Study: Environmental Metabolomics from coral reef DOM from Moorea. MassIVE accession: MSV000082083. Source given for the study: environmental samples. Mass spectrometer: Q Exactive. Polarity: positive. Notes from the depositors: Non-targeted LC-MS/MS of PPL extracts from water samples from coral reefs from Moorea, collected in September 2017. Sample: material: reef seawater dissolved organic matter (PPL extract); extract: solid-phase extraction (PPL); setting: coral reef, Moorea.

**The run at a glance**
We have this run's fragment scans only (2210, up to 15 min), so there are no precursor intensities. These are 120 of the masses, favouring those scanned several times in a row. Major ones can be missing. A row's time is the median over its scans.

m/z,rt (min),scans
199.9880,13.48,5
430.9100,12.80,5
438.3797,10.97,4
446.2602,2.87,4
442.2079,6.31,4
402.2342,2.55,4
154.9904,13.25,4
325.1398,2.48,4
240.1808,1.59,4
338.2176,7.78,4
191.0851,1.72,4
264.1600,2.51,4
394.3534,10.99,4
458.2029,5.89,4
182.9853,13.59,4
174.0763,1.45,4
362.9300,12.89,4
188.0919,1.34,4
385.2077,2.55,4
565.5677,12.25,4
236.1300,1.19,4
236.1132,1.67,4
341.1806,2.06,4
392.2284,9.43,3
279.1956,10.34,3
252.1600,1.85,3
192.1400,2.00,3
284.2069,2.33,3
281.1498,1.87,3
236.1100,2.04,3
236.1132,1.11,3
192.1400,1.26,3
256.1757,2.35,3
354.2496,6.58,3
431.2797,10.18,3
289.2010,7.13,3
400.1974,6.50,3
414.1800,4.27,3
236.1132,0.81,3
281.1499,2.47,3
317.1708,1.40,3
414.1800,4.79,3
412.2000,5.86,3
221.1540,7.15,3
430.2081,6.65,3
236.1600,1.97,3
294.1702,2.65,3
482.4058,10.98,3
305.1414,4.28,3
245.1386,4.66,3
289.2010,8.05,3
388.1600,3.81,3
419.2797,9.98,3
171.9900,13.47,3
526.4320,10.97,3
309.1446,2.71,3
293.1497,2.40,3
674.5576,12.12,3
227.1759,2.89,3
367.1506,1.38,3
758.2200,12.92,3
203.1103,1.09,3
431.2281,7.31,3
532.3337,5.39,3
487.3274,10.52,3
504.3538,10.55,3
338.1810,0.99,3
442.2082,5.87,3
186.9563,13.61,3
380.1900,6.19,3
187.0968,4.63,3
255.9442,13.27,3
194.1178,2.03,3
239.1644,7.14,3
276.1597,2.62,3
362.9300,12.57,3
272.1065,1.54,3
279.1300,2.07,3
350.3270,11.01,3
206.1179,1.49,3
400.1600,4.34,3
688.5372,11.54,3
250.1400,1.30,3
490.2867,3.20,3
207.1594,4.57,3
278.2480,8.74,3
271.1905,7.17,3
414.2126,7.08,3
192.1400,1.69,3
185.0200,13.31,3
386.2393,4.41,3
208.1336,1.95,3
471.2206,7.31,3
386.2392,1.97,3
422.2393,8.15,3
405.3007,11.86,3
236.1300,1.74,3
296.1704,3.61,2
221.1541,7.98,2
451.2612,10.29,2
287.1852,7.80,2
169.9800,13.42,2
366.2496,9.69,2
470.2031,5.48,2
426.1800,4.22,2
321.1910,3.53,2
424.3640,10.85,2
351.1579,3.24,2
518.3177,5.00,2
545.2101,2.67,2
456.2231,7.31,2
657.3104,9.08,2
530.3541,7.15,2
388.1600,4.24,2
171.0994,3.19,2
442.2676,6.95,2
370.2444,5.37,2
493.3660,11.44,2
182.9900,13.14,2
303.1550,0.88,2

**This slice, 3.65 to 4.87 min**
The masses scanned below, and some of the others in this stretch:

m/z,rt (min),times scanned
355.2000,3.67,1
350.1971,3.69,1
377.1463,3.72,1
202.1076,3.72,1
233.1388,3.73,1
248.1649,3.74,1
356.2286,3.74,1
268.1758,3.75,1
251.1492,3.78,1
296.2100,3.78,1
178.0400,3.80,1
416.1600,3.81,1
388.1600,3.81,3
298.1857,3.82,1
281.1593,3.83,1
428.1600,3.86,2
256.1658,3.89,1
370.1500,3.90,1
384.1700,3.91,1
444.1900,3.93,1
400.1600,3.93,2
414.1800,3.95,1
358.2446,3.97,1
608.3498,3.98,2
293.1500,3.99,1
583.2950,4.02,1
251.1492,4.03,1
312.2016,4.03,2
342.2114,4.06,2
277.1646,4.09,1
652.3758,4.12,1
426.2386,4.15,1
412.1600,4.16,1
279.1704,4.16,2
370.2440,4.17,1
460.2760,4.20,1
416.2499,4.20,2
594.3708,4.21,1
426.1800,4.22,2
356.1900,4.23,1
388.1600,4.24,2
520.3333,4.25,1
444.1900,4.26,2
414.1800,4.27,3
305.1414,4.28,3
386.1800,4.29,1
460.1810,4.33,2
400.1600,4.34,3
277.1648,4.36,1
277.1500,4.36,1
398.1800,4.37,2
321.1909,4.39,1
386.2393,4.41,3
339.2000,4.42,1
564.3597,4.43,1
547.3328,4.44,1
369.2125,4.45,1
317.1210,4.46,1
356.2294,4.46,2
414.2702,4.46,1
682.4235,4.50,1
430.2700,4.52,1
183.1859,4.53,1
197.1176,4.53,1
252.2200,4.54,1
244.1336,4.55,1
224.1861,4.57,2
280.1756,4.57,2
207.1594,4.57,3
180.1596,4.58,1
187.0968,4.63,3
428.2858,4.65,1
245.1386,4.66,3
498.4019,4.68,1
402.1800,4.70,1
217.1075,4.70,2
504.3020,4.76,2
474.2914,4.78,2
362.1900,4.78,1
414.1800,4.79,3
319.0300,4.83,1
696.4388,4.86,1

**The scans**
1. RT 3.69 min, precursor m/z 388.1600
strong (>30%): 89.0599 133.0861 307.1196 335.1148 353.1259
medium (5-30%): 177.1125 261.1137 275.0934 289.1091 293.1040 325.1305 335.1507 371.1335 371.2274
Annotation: Ion C17H26NO9+, likely [M+NH4]+ of C17H22O9; structure open.

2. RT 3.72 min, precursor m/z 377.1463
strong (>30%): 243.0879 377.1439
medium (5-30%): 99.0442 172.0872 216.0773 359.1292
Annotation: C17H20N4O6, seen as [M+H]+. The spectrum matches Riboflavin, Cc1cc2nc3c(=O)[nH]c(=O)nc-3n(CC(O)C(O)C(O)CO)c2cc1C (MSI level 2).
Peak formulas, by exact mass: 377.1439 C17H21N4O6+ precursor | 243.0879 C12H11N4O2+ (C5H10O4 lost) | 216.0773 C11H10N3O2+ (C6H11NO4 lost) | 172.0872 C10H10N3+ | 99.0442 C5H7O2+

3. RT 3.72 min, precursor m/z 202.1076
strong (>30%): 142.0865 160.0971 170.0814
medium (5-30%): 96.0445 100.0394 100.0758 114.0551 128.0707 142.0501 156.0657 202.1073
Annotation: Ion formula C9H16NO4+; adduct and structure open.
Peak formulas, by exact mass: 202.1073 C9H16NO4+ precursor | 170.0814 C8H12NO3+ (CH4O lost) | 160.0971 C7H14NO3+ (C2H2O lost) | 156.0657 C7H10NO3+ (C2H6O lost) | 142.0865 C7H12NO2+ (C2H4O2 lost) | 142.0501 C6H8NO3+ (C3H8O lost) | 128.0707 C6H10NO2+ (C3H6O2 lost) | 114.0551 C5H8NO2+ (C4H8O2 lost) | 100.0758 C5H10NO+ (C4H6O3 lost) | 100.0394 C4H6NO2+ (C5H10O2 lost) | 96.0445 C5H6NO+ (C4H10O3 lost)

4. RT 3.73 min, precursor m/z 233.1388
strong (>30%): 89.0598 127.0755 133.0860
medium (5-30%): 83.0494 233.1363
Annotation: Ion formula C11H21O5+; adduct and structure open.
Peak formulas, by exact mass: 233.1363 C11H21O5+ precursor | 133.0860 C6H13O3+ (C5H8O2 lost) | 127.0755 C7H11O2+ (C4H10O3 lost) | 89.0598 C4H9O2+ (C7H12O3 lost) | 83.0494 C5H7O+ (C6H14O4 lost)

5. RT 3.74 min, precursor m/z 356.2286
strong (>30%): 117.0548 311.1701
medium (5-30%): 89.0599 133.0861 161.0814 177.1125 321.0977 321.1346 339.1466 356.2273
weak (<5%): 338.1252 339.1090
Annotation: Ion C15H34NO8+, likely [M+NH4]+ of C15H30O8; structure open.
Peak formulas, by exact mass: 356.2273 C15H34NO8+ precursor | 311.1701 C13H27O8+ (C2H7N lost) | 177.1125 C8H17O4+ (C7H17NO4 lost) | 161.0814 C7H13O4+ | 133.0861 C6H13O3+ | 117.0548 C5H9O3+ | 89.0599 C4H9O2+

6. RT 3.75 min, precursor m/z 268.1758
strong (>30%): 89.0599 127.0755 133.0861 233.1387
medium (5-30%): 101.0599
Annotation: Ion C11H26NO6+, likely [M+NH4]+ of C11H22O6; structure open.
Peak formulas, by exact mass: 233.1387 C11H21O5+ (H2O + NH3 lost) | 133.0861 C6H13O3+ (C5H13NO3 lost) | 127.0755 C7H11O2+ | 101.0599 C5H9O2+ | 89.0599 C4H9O2+ (C7H17NO4 lost)

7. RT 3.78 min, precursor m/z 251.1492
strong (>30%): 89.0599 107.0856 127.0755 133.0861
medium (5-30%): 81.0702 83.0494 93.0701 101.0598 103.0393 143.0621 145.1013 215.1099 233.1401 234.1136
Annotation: Elutes with scan 6, and the two masses fit one molecule, C11H22O6, as [M+NH4]+ there and [M+H]+ here. So this ion is probably C11H23O6+.
Peak formulas, by exact mass: 133.0861 C6H13O3+ (C5H10O3 lost) | 127.0755 C7H11O2+ | 107.0856 C8H11+ | 103.0393 C4H7O3+ (C7H16O3 lost) | 101.0598 C5H9O2+ (C6H14O4 lost) | 93.0701 C7H9+ | 89.0599 C4H9O2+ (C7H14O4 lost) | 83.0494 C5H7O+ | 81.0702 C6H9+

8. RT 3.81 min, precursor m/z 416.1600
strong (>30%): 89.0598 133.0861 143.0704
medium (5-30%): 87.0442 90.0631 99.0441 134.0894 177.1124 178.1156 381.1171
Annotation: Fragments with one fitting formula: 143.0704 C7H11O3+, 133.0861 C6H13O3+, 99.0441 C5H7O2+, 89.0598 C4H9O2+, 87.0442 C4H7O2+. Often a marker: 133.0861 (polyethylene glycol unit), 89.0598 (polyethylene glycol unit); isomers are possible.

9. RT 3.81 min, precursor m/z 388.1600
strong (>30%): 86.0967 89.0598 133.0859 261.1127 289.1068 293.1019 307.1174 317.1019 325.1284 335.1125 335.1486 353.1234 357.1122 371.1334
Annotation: Ion formula C17H26NO9+; adduct and structure open.
Peak formulas, by exact mass: 371.1334 C17H23O9+ (NH3 lost) | 353.1234 C17H21O8+ (H2O + NH3 lost) | 335.1125 C17H19O7+ (2 H2O + NH3 lost) | 325.1284 C16H21O7+ (CH5NO2 lost) | 317.1019 C17H17O6+ | 307.1174 C16H19O6+ | 293.1019 C15H17O6+ | 289.1068 C16H17O5+ | 261.1127 C15H17O4+ | 133.0859 C6H13O3+ | 89.0598 C4H9O2+

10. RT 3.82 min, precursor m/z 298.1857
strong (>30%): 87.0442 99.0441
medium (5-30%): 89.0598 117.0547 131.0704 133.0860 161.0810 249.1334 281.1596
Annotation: Ion C12H28NO7+, likely [M+NH4]+ of C12H24O7; structure open.
Peak formulas, by exact mass: 281.1596 C12H25O7+ (NH3 lost) | 249.1334 C11H21O6+ | 161.0810 C7H13O4+ | 133.0860 C6H13O3+ (C6H15NO4 lost) | 131.0704 C6H11O3+ | 117.0547 C5H9O3+ | 99.0441 C5H7O2+ | 89.0598 C4H9O2+ | 87.0442 C4H7O2+

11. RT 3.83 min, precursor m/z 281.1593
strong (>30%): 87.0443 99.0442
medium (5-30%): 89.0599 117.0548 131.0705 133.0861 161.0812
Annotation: Comes out with scan 10, and the two masses fit one molecule, C12H24O7, as [M+NH4]+ there and [M+H]+ here. That would make the ion C12H25O7+.
Peak formulas, by exact mass: 161.0812 C7H13O4+ (C5H12O3 lost) | 133.0861 C6H13O3+ (C6H12O4 lost) | 131.0705 C6H11O3+ (C6H14O4 lost) | 117.0548 C5H9O3+ (C7H16O4 lost) | 99.0442 C5H7O2+ | 89.0599 C4H9O2+ (C8H16O5 lost) | 87.0443 C4H7O2+ (C8H18O5 lost)

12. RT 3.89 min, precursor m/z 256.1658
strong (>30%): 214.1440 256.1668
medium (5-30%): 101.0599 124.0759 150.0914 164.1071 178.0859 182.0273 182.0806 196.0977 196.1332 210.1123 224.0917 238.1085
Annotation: Best ion formula, uncertain: C12H22N3O3+.
Peak formulas, by exact mass: 256.1668 C12H22N3O3+ precursor | 214.1440 C11H20NO3+ (CH2N2 lost) | 210.1123 C11H16NO3+ (CH6N2 lost) | 196.1332 C11H18NO2+ (CH4N2O lost) | 196.0977 C10H14NO3+ (C2H8N2 lost) | 182.0806 C9H12NO3+ (C3H10N2 lost) | 178.0859 C10H12NO2+ | 164.1071 C10H14NO+ (C2H8N2O2 lost) | 150.0914 C9H12NO+ (C3H10N2O2 lost) | 124.0759 C7H10NO+ (C5H12N2O2 lost) | 101.0599 C5H9O2+ (C7H13N3O lost)

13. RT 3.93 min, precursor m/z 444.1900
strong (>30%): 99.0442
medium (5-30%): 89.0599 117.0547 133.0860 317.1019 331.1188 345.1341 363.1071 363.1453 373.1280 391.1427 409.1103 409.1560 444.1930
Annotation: Fragments with one fitting formula: 133.0860 C6H13O3+, 117.0547 C5H9O3+, 99.0442 C5H7O2+, 89.0599 C4H9O2+. Tentative formulas, best first: C19H31N3O7P+ 0.17.

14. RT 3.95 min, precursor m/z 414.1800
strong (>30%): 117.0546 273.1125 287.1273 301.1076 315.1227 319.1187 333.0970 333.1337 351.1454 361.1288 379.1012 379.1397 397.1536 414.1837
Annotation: Likely metal adduct ion.

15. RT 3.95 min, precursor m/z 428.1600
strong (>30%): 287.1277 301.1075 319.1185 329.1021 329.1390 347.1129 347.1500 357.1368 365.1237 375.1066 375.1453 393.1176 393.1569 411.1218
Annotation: Likely metal adduct ion.

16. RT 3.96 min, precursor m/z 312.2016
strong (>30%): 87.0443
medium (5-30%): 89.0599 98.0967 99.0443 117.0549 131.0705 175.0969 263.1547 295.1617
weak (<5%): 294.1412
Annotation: Ion C13H30NO7+, likely [M+NH4]+ of C13H26O7; structure open.
Peak formulas, by exact mass: 131.0705 C6H11O3+ | 117.0549 C5H9O3+ | 99.0443 C5H7O2+ | 89.0599 C4H9O2+ | 87.0443 C4H7O2+

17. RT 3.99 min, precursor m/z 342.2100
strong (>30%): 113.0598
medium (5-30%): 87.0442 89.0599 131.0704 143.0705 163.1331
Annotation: Tentative formulas, best first: C18H32NO3S+ 0.64. If right, neutral C18H31NO3S, [M+H]+. Under C18H32NO3S+: fragment formulas: 163.1331 C8H19O3+, 143.0705 C7H11O3+, 131.0704 C6H11O3+, 113.0598 C6H9O2+, 87.0442 C4H7O2+.

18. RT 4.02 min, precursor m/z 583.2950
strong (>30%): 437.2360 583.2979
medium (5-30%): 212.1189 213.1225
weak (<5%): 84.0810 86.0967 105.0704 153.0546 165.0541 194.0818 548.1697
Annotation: Best ion formula, uncertain: C24H48NaO14+. This ion alone may not settle the call.
Peak formulas, by exact mass: 583.2979 C24H48NaO14+ precursor | 437.2360 C18H38NaO10+ (C6H10O4 lost) | 212.1189 C15H16O+• | 165.0541 C9H9O3+ | 153.0546 C8H9O3+ | 105.0704 C8H9+

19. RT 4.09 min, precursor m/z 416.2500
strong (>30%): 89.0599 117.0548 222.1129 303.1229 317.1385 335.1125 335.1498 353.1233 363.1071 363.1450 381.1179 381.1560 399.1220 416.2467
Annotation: Ion formula C17H38NO10+; adduct and structure open. Much of the strong signal is not assigned to this ion.

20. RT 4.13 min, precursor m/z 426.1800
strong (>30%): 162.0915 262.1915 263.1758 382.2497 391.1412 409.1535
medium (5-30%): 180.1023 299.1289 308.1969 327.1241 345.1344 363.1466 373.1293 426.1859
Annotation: Losses from the precursor: NH3 to 409.1535.

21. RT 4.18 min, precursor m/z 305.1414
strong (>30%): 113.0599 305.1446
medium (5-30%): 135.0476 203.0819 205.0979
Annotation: Fragments with one fitting formula: 113.0599 C6H9O2+. Tentative formulas, best first: C14H25O5S+ 0.48.

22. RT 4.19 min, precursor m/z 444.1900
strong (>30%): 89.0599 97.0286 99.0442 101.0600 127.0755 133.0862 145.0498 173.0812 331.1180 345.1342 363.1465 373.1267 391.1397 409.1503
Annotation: Fragments with one fitting formula: 173.0812 C8H13O4+, 145.0498 C6H9O4+, 133.0862 C6H13O3+, 127.0755 C7H11O2+, 101.0600 C5H9O2+, 99.0442 C5H7O2+, 97.0286 C5H5O2+, 89.0599 C4H9O2+. Often a marker: 133.0862 (polyethylene glycol unit), 89.0599 (polyethylene glycol unit); isomers are possible.

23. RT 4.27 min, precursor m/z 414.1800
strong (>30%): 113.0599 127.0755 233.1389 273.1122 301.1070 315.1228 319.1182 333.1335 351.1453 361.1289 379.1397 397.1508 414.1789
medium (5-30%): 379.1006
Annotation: Likely metal adduct ion.

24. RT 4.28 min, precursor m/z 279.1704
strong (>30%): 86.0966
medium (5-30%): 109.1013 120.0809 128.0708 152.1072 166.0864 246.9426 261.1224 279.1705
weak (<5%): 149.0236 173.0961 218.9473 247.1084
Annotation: Tentatively H-Leu-Phe-OH, CC(C)CC(N)C(=O)NC(Cc1ccccc1)C(=O)O or a related isomer (C15H22N2O3, [M+H]+).
Chance of each structure for C15H22N2O3 [M+H]+: 0.22 H-Leu-Phe-OH, CC(C)CC(N)C(=O)NC(Cc1ccccc1)C(=O)O | 0.07 H-Ile-Phe, CCC(C)C(N)C(=O)NC(Cc1ccccc1)C(=O)O | 0.71 other
Peak formulas, by exact mass: 279.1705 C15H23N2O3+ precursor | 173.0961 C12H13O+ (C3H10N2O2 lost) | 166.0864 C9H12NO2+ (C6H11NO lost) | 152.1072 C9H14NO+ (C6H9NO2 lost) | 149.0236 C8H5O3+ (C7H18N2 lost) | 128.0708 C6H10NO2+ (C9H13NO lost) | 120.0809 C8H10N+ (C7H13NO3 lost) | 109.1013 C8H13+ (C7H10N2O3 lost) | 86.0966 C5H12N+ (C10H11NO3 lost)

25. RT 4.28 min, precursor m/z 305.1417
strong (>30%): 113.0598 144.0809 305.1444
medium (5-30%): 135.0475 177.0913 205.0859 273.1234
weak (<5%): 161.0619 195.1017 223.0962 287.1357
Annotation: Fragments with one fitting formula: 144.0809 C10H10N+, 113.0598 C6H9O2+.

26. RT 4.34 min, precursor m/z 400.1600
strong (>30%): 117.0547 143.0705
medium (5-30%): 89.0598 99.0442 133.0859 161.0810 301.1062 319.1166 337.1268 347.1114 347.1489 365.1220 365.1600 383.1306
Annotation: Ion C18H26NO9+, likely [M+NH4]+ of C18H22O9; structure open.
Peak formulas, by exact mass: 161.0810 C7H13O4+ | 143.0705 C7H11O3+ | 133.0859 C6H13O3+ | 117.0547 C5H9O3+ | 99.0442 C5H7O2+ | 89.0598 C4H9O2+

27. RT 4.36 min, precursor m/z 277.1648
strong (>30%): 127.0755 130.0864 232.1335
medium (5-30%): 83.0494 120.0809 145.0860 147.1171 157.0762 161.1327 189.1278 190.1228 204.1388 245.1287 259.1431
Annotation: Fragments with one fitting formula: 157.0762 C10H9N2+, 145.0860 C7H13O3+, 130.0864 C6H12NO2+, 127.0755 C7H11O2+, 120.0809 C8H10N+, 83.0494 C5H7O+. Often a marker: 120.0809 (phenylalanine immonium); isomers are possible.

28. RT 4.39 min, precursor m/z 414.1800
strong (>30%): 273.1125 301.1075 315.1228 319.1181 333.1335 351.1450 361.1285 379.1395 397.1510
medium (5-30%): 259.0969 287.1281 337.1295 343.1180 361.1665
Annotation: Likely metal adduct ion.

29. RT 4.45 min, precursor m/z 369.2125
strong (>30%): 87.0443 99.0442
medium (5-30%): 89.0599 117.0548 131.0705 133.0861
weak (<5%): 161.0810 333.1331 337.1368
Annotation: Tentatively COC(=O)CCOCCOCCOCCOCCOCCOCCO or a related isomer (C16H32O9, [M+H]+).
Chance of each structure for C16H32O9 [M+H]+: 0.27 COC(=O)CCOCCOCCOCCOCCOCCOCCO | 0.73 other
Peak formulas, by exact mass: 161.0810 C7H13O4+ | 133.0861 C6H13O3+ | 131.0705 C6H11O3+ | 117.0548 C5H9O3+ | 99.0442 C5H7O2+ | 89.0599 C4H9O2+ | 87.0443 C4H7O2+

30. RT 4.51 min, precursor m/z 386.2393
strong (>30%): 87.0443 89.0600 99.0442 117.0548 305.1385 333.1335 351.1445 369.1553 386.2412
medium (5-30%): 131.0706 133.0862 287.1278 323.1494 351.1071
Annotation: Appears at about the same time as scan 29, and together they fit one molecule, C16H32O9, as [M+H]+ there and [M+NH4]+ here. The ion is then C16H36NO9+.

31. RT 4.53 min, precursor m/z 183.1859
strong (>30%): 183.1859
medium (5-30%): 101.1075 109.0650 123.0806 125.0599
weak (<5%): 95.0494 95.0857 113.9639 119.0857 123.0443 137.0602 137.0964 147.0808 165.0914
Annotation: Ion C11H23N2+, likely [M+H]+ of C11H22N2; structure open.

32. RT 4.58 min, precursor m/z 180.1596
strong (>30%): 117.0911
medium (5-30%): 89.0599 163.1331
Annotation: Tentatively Diethylene glycol diethyl ether, CCOCCOCCOCC (C8H18O3, [M+NH4]+).
Chance of each structure for C8H18O3 [M+NH4]+: 0.54 Diethylene glycol diethyl ether, CCOCCOCCOCC | 0.11 2,2-diethoxy-1-methoxypropane, CCOC(C)(COC)OCC | 0.03 1,1,2-triethoxyethane, CCOCC(OCC)OCC | 0.03 1,1-diethoxy-2-methoxypropane, CCOC(OCC)C(C)OC | 0.29 other
Peak formulas, by exact mass: 163.1331 C8H19O3+ (NH3 lost) | 117.0911 C6H13O2+ | 89.0599 C4H9O2+

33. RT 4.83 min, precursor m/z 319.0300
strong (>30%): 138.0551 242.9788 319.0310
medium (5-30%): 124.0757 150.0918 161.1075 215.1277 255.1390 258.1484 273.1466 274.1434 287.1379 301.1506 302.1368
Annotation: Tentative formulas, best first: C15H12ClN2O2S+ 0.33.

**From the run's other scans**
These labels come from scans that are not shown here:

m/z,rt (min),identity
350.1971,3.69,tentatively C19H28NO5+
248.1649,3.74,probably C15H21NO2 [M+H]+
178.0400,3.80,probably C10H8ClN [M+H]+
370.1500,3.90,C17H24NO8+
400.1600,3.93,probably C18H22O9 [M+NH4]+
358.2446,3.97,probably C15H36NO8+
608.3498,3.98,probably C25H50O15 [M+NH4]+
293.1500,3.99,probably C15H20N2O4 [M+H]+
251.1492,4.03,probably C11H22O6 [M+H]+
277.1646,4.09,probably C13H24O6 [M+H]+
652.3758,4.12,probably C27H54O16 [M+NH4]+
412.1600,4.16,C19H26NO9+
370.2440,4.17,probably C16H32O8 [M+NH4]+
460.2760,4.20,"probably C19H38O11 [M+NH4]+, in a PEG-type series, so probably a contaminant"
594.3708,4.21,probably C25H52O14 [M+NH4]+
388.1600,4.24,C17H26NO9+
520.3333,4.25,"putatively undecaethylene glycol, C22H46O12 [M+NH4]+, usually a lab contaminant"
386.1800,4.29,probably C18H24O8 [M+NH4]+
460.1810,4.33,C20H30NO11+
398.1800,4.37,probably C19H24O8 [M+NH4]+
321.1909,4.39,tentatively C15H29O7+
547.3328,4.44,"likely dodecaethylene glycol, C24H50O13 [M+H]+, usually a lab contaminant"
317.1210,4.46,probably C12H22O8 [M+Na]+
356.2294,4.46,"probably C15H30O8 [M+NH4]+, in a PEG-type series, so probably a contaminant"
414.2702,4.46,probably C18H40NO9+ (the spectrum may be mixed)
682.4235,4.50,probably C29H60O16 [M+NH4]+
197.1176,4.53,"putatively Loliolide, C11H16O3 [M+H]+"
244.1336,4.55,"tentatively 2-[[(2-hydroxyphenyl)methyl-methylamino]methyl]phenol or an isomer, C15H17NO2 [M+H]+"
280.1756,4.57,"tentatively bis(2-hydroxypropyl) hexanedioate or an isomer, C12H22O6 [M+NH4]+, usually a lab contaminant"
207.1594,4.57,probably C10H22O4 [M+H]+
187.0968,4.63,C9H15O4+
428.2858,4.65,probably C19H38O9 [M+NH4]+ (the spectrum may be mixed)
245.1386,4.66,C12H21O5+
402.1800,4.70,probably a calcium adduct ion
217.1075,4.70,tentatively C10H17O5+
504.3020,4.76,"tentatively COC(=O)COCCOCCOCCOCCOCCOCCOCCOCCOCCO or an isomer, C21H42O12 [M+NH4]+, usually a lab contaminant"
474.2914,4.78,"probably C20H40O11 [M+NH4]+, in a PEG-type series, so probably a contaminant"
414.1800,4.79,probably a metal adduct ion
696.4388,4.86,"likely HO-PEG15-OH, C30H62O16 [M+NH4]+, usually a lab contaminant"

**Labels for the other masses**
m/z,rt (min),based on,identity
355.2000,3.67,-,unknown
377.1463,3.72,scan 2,"putatively Riboflavin, C17H20N4O6 [M+H]+"
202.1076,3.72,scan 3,C9H16NO4+
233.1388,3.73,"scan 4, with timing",probably [M+H-H2O]+ of the molecule that gives 251.1492 (C11H22O6)
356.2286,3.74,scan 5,"probably C15H30O8 [M+NH4]+, in a PEG-type series, so probably a contaminant"
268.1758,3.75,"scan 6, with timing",probably [M+NH4]+ of the molecule that gives 251.1492 (C11H22O6)
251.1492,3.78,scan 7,probably C11H22O6 [M+H]+
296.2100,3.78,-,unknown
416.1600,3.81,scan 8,unknown
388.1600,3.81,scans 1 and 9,probably C17H22O9 [M+NH4]+
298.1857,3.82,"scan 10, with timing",probably [M+NH4]+ of the molecule that gives 281.1593 (C12H24O7)
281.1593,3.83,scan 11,probably C12H24O7 [M+H]+
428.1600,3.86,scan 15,probably a metal adduct ion
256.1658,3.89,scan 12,tentatively C12H22N3O3+
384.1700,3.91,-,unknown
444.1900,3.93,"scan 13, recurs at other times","unknown (perhaps background, or a peak's tail)"
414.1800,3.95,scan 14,probably a metal adduct ion
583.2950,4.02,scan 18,tentatively C24H48NaO14+
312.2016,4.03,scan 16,"probably C13H26O7 [M+NH4]+, in a PEG-type series, so probably a contaminant"
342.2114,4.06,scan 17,unknown
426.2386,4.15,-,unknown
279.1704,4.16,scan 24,"tentatively H-Leu-Phe-OH or an isomer, C15H22N2O3 [M+H]+"
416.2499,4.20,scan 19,"probably C17H38NO10+ (the spectrum may be mixed), in a PEG-type series, so probably a contaminant"
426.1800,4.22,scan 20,unknown
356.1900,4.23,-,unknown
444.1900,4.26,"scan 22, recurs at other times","unknown (perhaps background, or a peak's tail)"
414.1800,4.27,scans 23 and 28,probably a metal adduct ion
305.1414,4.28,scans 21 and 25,unknown
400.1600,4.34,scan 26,probably C18H22O9 [M+NH4]+
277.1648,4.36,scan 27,unknown
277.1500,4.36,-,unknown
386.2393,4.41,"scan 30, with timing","probably [M+NH4]+ of the molecule that gives 369.2125 (tentatively COC(=O)CCOCCOCCOCCOCCOCCOCCO or an isomer), usually a lab contaminant"
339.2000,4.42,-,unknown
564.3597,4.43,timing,"probably [M+NH4]+ of the molecule that gives 547.3328 (likely dodecaethylene glycol), usually a lab contaminant"
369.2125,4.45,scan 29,"tentatively COC(=O)CCOCCOCCOCCOCCOCCOCCO or an isomer, C16H32O9 [M+H]+, usually a lab contaminant"
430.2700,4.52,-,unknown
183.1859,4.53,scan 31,probably C11H22N2 [M+H]+
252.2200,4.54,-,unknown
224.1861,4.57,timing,probably [M+NH4]+ of the molecule that gives 207.1594 (C10H22O4)
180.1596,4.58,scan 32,"tentatively Diethylene glycol diethyl ether, C8H18O3 [M+NH4]+, usually a lab contaminant"
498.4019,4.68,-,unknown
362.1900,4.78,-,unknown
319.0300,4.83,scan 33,unknown

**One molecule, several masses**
- At 3.78 min, 3 masses probably come from one molecule, C11H22O6: 251.1492 [M+H]+, 268.1758 [M+NH4]+ and 233.1388 [M+H-H2O]+.
- At 3.83 min, 2 masses probably come from one molecule, C12H24O7: 281.1593 [M+H]+ and 298.1857 [M+NH4]+.
- At 4.44 min, 2 masses probably come from one molecule, likely dodecaethylene glycol (C24H50O13), usually a lab contaminant: 547.3328 [M+H]+ and 564.3597 [M+NH4]+.
- At 4.45 min, 2 masses probably come from one molecule, tentatively COC(=O)CCOCCOCCOCCOCCOCCOCCO or an isomer (C16H32O9), usually a lab contaminant: 369.2125 [M+H]+ and 386.2393 [M+NH4]+.
- At 4.57 min, 2 masses probably come from one molecule, C10H22O4: 207.1594 [M+H]+ and 224.1861 [M+NH4]+.